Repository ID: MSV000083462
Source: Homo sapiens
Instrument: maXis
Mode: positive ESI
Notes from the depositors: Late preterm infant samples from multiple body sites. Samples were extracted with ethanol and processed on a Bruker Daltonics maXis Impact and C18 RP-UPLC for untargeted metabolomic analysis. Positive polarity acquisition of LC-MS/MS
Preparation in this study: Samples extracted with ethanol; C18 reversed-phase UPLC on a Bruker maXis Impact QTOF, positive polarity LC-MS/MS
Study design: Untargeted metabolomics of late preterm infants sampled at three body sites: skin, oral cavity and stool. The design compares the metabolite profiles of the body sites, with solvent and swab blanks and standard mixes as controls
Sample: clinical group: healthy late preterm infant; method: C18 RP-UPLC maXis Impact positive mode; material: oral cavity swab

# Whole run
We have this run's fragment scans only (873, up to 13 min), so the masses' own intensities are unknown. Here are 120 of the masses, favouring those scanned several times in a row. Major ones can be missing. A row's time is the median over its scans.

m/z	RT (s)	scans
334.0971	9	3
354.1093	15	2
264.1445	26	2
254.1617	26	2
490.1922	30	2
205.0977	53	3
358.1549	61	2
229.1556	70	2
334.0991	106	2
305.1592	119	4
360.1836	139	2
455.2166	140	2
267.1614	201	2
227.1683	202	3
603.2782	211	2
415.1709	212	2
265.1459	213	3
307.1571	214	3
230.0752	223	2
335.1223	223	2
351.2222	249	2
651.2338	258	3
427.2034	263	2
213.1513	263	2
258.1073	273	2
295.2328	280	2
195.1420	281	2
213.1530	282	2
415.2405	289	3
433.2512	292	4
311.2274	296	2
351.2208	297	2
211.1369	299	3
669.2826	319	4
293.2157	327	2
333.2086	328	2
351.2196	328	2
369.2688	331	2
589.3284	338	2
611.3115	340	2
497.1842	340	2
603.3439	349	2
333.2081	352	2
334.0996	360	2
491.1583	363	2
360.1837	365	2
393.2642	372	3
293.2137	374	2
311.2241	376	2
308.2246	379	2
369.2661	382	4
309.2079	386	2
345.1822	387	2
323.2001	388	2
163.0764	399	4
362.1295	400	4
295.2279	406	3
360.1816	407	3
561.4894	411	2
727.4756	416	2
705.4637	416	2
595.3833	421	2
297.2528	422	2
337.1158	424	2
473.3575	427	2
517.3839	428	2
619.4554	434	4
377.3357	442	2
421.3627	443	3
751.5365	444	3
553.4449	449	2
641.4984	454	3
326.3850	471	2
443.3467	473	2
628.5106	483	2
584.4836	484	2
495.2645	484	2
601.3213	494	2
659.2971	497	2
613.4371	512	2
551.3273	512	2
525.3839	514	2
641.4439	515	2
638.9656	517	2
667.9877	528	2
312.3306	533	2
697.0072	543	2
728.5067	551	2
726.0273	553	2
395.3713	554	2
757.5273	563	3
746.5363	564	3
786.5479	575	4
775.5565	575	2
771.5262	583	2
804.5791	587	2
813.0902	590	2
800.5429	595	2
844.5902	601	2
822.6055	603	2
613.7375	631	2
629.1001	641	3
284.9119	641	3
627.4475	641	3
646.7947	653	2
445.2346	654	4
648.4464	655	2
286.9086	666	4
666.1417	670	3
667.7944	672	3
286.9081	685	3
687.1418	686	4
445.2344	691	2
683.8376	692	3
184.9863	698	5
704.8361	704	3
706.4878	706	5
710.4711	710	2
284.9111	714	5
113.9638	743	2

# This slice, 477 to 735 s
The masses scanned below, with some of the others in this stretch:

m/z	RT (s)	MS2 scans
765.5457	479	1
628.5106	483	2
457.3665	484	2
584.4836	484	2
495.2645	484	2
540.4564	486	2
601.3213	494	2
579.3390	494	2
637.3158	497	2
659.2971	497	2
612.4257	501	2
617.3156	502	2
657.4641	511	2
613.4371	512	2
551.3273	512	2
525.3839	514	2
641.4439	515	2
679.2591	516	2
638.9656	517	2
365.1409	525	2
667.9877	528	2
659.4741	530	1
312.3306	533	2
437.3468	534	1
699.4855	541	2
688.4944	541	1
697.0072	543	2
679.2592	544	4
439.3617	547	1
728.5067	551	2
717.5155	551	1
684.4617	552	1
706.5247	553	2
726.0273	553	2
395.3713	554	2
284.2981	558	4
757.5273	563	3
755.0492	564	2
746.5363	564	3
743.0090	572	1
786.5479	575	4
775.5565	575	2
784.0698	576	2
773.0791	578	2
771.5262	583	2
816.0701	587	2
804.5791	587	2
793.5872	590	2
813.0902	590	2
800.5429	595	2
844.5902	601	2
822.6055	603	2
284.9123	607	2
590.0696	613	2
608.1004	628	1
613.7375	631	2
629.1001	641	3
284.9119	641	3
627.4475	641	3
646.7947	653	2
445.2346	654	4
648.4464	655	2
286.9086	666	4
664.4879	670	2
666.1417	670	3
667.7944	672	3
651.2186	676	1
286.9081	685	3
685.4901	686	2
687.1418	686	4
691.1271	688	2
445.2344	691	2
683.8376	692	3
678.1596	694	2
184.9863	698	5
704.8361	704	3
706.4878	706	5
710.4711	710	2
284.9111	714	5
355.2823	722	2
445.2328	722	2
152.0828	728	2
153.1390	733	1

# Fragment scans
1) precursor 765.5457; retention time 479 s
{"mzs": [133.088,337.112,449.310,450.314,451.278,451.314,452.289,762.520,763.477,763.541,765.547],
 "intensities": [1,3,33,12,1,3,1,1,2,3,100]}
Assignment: Ion formula probably C42H79NaO8P+. This ion alone may not settle the call.

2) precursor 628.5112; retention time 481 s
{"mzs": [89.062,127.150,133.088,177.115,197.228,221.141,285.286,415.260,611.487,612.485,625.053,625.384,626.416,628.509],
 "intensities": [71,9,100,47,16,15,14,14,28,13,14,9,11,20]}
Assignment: Losses from the precursor: NH3 to 611.487. Formula: undetermined. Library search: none.

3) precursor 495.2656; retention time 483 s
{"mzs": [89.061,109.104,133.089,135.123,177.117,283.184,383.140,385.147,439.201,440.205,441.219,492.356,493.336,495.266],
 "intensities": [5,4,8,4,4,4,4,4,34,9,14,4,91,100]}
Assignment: Ion formula probably C30H40O4P+. This scan alone may not settle the call.

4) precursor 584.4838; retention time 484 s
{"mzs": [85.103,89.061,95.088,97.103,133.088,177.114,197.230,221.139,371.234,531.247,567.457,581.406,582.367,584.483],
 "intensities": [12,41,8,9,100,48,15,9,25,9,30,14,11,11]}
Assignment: Losses from the precursor: NH3 to 567.457. Small ions: 97.103 C7H13+, 89.061 C4H9O2+. Often a marker: 89.061 (polyethylene glycol unit); isomers are possible. Formula: undetermined. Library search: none.

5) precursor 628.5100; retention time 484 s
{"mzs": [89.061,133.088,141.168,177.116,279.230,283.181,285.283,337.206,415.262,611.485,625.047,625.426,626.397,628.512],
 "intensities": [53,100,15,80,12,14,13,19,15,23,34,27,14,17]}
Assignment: Losses from the precursor: NH3 to 611.485. Small ions: 89.061 C4H9O2+. Often a marker: 89.061 (polyethylene glycol unit); isomers are possible. Formula: undetermined. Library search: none.

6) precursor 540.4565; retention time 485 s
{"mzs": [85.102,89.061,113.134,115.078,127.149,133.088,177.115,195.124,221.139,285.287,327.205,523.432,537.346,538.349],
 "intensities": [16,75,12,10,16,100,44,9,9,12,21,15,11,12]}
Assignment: Losses from the precursor: NH3 to 523.432. Small ions: 127.149 C9H19+, 113.134 C8H17+, 89.061 C4H9O2+, 85.102 C6H13+. Often a marker: 89.061 (polyethylene glycol unit); isomers are possible. Formula: undetermined. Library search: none.

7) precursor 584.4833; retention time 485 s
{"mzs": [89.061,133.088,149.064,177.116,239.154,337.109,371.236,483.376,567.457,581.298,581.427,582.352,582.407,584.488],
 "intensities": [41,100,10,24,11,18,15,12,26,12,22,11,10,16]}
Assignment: Losses from the precursor: NH3 to 567.457. Small ions: 89.061 C4H9O2+. Often a marker: 89.061 (polyethylene glycol unit); isomers are possible. Formula: undetermined. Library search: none.

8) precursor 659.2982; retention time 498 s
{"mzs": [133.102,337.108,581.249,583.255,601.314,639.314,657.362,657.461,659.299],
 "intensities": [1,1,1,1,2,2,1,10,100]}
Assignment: Losses from the precursor: C6H6 to 581.249. Small ions: 133.102 C10H13+. Formula: undetermined. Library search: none.

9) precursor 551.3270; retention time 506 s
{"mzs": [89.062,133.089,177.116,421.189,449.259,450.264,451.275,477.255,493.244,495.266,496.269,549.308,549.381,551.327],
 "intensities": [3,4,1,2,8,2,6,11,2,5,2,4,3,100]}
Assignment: Ion formula probably C33H44FN2O4+. This scan alone may not settle the call.
Annotated peaks:
477.255: C29H34FN2O3+ (loss of C4H10O)
495.266: C29H36FN2O4+ (loss of C4H8)
551.327: C33H44FN2O4+ (precursor)
Structure candidates for C33H43FN2O4 [M+H]+, most likely first:
Cc1nc2c(cc(C3CCC(C)(C)CC3)n2C)c(-c2cc(F)c3c(c2C)CCCO3)c1C(OC(C)(C)C)C(=O)O (0.27)
not listed (0.73)

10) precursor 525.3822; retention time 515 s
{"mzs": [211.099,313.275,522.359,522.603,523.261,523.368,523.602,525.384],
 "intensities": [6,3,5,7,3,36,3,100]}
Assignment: Formula candidates: C30H53O7+, score 0.18. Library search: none.

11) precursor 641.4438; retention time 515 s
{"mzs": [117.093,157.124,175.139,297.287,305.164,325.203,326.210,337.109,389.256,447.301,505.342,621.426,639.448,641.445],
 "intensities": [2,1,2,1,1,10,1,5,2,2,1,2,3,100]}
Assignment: Small ions: 157.124 C9H17O2+, 117.093 C6H13O2+. Formula: undetermined. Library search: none.

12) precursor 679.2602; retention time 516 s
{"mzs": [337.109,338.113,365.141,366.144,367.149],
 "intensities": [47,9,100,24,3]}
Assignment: Formula candidates: C33H43O15+, score 0.34; C31H44NaO15+, score 0.13. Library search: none.

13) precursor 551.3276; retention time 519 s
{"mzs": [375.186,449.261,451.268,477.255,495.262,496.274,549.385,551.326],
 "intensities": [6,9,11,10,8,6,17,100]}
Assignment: Reads as siloxane background ion. This scan alone may not settle the call.

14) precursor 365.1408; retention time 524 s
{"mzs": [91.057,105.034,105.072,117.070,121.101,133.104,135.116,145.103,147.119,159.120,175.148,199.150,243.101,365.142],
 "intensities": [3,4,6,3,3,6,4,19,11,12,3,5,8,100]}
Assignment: Small ions: 147.119 C11H15+, 145.103 C11H13+, 121.101 C9H13+. Formula: undetermined. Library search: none.

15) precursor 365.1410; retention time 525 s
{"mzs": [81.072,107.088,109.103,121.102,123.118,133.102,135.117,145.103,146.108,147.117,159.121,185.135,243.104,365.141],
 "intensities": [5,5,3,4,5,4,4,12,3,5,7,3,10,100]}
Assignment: Small ions: 147.117 C11H15+, 135.117 C10H15+, 133.102 C10H13+, 123.118 C9H15+, 121.102 C9H13+, 109.103 C8H13+. Formula: undetermined. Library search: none.

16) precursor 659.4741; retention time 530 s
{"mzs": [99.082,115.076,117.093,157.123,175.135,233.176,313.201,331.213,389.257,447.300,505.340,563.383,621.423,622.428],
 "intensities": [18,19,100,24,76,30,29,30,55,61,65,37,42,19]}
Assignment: Small ions: 117.093 C6H13O2+. Formula: undetermined. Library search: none.

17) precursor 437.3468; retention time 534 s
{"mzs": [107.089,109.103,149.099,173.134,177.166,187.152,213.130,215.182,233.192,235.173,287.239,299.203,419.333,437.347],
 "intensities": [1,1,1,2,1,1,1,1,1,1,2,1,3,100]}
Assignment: Ion formula probably C30H45O2+. This scan alone may not settle the call.

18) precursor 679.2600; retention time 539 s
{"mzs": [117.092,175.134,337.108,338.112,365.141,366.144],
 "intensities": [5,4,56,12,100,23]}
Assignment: Formula candidates: C31H44NaO15+, score 0.30. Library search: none.

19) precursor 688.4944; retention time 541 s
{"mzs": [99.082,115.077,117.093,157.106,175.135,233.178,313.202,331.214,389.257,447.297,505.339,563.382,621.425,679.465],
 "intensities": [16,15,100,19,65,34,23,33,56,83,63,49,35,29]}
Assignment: Small ions: 115.077 C6H11O2+. Formula: undetermined. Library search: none.

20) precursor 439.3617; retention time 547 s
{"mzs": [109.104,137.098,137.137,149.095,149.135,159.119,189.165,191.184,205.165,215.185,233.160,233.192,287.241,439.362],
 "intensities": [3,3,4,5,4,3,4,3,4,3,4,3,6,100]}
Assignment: Ion formula C30H47O2+; adduct and structure open. This scan alone may not settle the call.

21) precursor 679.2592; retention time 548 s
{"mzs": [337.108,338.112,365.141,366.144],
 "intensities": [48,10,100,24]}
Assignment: Formula candidates: C33H43O15+, score 0.17; C31H44NaO15+, score 0.14. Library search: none.

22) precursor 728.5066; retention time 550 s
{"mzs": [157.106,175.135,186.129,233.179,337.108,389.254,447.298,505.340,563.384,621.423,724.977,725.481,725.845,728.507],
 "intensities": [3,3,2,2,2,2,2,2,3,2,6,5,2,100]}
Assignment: Formula: undetermined. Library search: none.

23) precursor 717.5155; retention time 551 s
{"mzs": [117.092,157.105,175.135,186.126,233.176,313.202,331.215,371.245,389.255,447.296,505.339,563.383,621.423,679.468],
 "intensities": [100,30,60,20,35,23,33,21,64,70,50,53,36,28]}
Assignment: Small ions: 117.092 C6H13O2+. Formula: undetermined. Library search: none.

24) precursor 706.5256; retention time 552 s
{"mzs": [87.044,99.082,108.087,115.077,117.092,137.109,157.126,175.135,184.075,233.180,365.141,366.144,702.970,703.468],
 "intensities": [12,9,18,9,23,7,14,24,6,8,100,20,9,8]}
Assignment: Small ions: 137.109 C8H13N2+, 117.092 C6H13O2+, 115.077 C6H11O2+, 87.044 C4H7O2+. Formula: undetermined. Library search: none.

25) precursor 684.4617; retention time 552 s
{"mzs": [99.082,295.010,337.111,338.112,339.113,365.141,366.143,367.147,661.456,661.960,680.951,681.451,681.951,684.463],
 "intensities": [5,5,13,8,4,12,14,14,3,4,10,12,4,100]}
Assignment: Formula candidates: C37H67NO8P+, score 0.21. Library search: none.

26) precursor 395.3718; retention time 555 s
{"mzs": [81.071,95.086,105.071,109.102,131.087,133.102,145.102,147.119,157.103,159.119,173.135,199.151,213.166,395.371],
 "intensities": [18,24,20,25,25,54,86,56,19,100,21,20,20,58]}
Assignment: Ion formula probably C29H47+. Class: Steroids and steroid derivatives.
Annotated peaks:
81.071: C6H9+
95.086: C7H11+
105.071: C8H9+
109.102: C8H13+
131.087: C10H11+
133.102: C10H13+
145.102: C11H13+
159.119: C12H15+
173.135: C13H17+
213.166: C16H21+
395.371: C29H47+ (precursor)
Structure candidates, most likely first:
Ikshusterol, CCC(CCC(C)C1CCC2C3C(O)C=C4CC(O)CCC4(C)C3CCC12C)C(C)C as [M+H-2H2O]+ (0.19)
Stigmast-4-ene-3,6-diol, CCC(CCC(C)C1CCC2C3CC(O)C4=CC(O)CCC4(C)C3CCC12C)C(C)C as [M+H-2H2O]+ (0.04)
CCC(CCC(C)C1CCC2C3C=CC4=CC=CCC4(C)C3CCC12C)C(C)C as [M+H]+ (0.04)
not listed (0.73)

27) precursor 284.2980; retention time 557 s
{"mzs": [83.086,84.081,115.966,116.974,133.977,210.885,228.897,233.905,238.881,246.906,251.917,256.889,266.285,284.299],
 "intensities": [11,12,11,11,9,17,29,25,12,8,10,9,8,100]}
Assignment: Small ions: 84.081 C5H10N+, 83.086 C6H11+. Often a marker: 84.081 (lysine or pipecolate immonium); isomers are possible. Formula: undetermined. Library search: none.

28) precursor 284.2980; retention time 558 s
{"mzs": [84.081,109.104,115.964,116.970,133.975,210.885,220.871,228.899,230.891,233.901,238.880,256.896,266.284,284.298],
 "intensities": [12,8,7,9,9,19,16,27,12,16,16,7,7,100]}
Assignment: Reads as inorganic or metal-containing ion.

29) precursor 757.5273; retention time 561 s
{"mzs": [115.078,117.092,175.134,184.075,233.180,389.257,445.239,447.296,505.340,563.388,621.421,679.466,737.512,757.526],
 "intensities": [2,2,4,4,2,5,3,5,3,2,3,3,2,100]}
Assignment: Ion formula probably C42H75N2NaO6P+. This ion alone may not settle the call.
Annotated peaks:
117.092: C6H13O2+
175.134: C9H19O3+
445.239: C23H37NNaO4P+•
447.296: C20H45N2NaO5P+
621.421: C35H60NO6P+•
757.526: C42H75N2NaO6P+ (precursor)

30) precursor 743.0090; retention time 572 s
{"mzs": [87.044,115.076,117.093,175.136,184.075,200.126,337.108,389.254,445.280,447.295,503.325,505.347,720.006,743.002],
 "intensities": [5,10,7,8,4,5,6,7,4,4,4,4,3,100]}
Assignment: Small ions: 117.093 C6H13O2+, 87.044 C4H7O2+. Formula: undetermined. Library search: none.

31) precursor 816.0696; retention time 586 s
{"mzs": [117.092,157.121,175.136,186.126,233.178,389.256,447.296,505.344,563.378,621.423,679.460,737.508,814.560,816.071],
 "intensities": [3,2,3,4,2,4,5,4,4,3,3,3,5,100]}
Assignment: Small ions: 117.092 C6H13O2+. Formula: undetermined. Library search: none.

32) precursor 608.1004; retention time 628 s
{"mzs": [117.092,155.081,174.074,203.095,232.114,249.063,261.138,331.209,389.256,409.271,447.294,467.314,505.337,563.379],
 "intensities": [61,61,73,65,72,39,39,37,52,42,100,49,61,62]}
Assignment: Small ions: 117.092 C6H13O2+. Formula: undetermined. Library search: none.

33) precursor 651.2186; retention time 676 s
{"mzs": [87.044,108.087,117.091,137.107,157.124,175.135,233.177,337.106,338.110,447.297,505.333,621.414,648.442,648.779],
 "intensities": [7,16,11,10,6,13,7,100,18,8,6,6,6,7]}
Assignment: Ion formula C36H36NaO10+; adduct and structure open.
Annotated peaks:
87.044: C4H7O2+
117.091: C6H13O2+
157.124: C9H17O2+
175.135: C9H19O3+
233.177: C12H25O4+

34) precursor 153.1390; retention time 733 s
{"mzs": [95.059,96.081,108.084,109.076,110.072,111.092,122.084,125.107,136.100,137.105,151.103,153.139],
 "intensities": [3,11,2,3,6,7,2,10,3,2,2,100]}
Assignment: Ion formula C9H17N2+; adduct and structure open. Class: Azepanes.
Annotated peaks:
96.081: C6H10N+ (loss of C3H7N)
109.076: C6H9N2+ (loss of C3H8)
111.092: C6H11N2+ (loss of C3H6)
125.107: C7H13N2+ (loss of C2H4)
153.139: C9H17N2+ (precursor)

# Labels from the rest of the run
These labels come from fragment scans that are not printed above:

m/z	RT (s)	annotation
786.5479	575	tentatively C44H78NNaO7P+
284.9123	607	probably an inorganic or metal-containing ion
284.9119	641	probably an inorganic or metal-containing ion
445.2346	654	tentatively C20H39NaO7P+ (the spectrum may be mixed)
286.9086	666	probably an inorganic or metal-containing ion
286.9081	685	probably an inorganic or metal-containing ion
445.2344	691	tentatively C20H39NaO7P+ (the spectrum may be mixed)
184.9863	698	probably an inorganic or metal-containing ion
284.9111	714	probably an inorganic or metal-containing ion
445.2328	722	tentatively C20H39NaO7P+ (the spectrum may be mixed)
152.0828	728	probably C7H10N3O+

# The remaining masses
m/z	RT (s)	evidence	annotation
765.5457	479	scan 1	tentatively C42H79NaO8P+
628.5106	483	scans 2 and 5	unknown
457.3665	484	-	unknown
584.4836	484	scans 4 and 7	unknown
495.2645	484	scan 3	tentatively C30H40O4P+
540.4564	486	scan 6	unknown
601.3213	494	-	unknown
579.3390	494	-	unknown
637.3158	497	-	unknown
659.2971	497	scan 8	unknown
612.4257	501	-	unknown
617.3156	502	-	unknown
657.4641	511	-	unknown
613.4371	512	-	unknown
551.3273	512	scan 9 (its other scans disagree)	tentatively C33H44FN2O4+
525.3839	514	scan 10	unknown
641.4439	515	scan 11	unknown
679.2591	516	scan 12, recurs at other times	unknown (perhaps background, or a peak's tail)
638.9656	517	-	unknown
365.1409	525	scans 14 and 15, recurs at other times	unknown (perhaps background, or a peak's tail)
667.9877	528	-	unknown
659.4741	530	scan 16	unknown
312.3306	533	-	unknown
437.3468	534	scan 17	tentatively C30H45O2+
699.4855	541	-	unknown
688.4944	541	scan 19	unknown
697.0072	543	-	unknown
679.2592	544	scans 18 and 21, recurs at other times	unknown (perhaps background, or a peak's tail)
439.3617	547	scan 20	probably C30H47O2+
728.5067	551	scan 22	unknown
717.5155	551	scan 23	unknown
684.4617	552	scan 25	unknown
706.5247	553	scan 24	unknown
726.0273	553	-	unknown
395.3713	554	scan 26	tentatively C29H47+
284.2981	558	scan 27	unknown
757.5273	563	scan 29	tentatively C42H75N2NaO6P+
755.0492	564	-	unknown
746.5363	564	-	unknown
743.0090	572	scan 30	unknown
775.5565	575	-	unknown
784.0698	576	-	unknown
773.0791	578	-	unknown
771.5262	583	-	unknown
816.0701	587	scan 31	unknown
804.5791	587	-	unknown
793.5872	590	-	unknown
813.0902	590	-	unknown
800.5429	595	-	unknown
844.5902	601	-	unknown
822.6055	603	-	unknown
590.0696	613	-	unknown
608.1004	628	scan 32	unknown
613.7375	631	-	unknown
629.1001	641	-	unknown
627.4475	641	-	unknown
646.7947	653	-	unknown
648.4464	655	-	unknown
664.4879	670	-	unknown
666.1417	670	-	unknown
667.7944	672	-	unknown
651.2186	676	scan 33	C36H36NaO10+
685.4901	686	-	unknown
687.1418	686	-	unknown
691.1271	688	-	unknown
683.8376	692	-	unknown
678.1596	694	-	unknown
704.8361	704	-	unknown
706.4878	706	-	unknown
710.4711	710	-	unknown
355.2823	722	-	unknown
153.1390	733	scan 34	C9H17N2+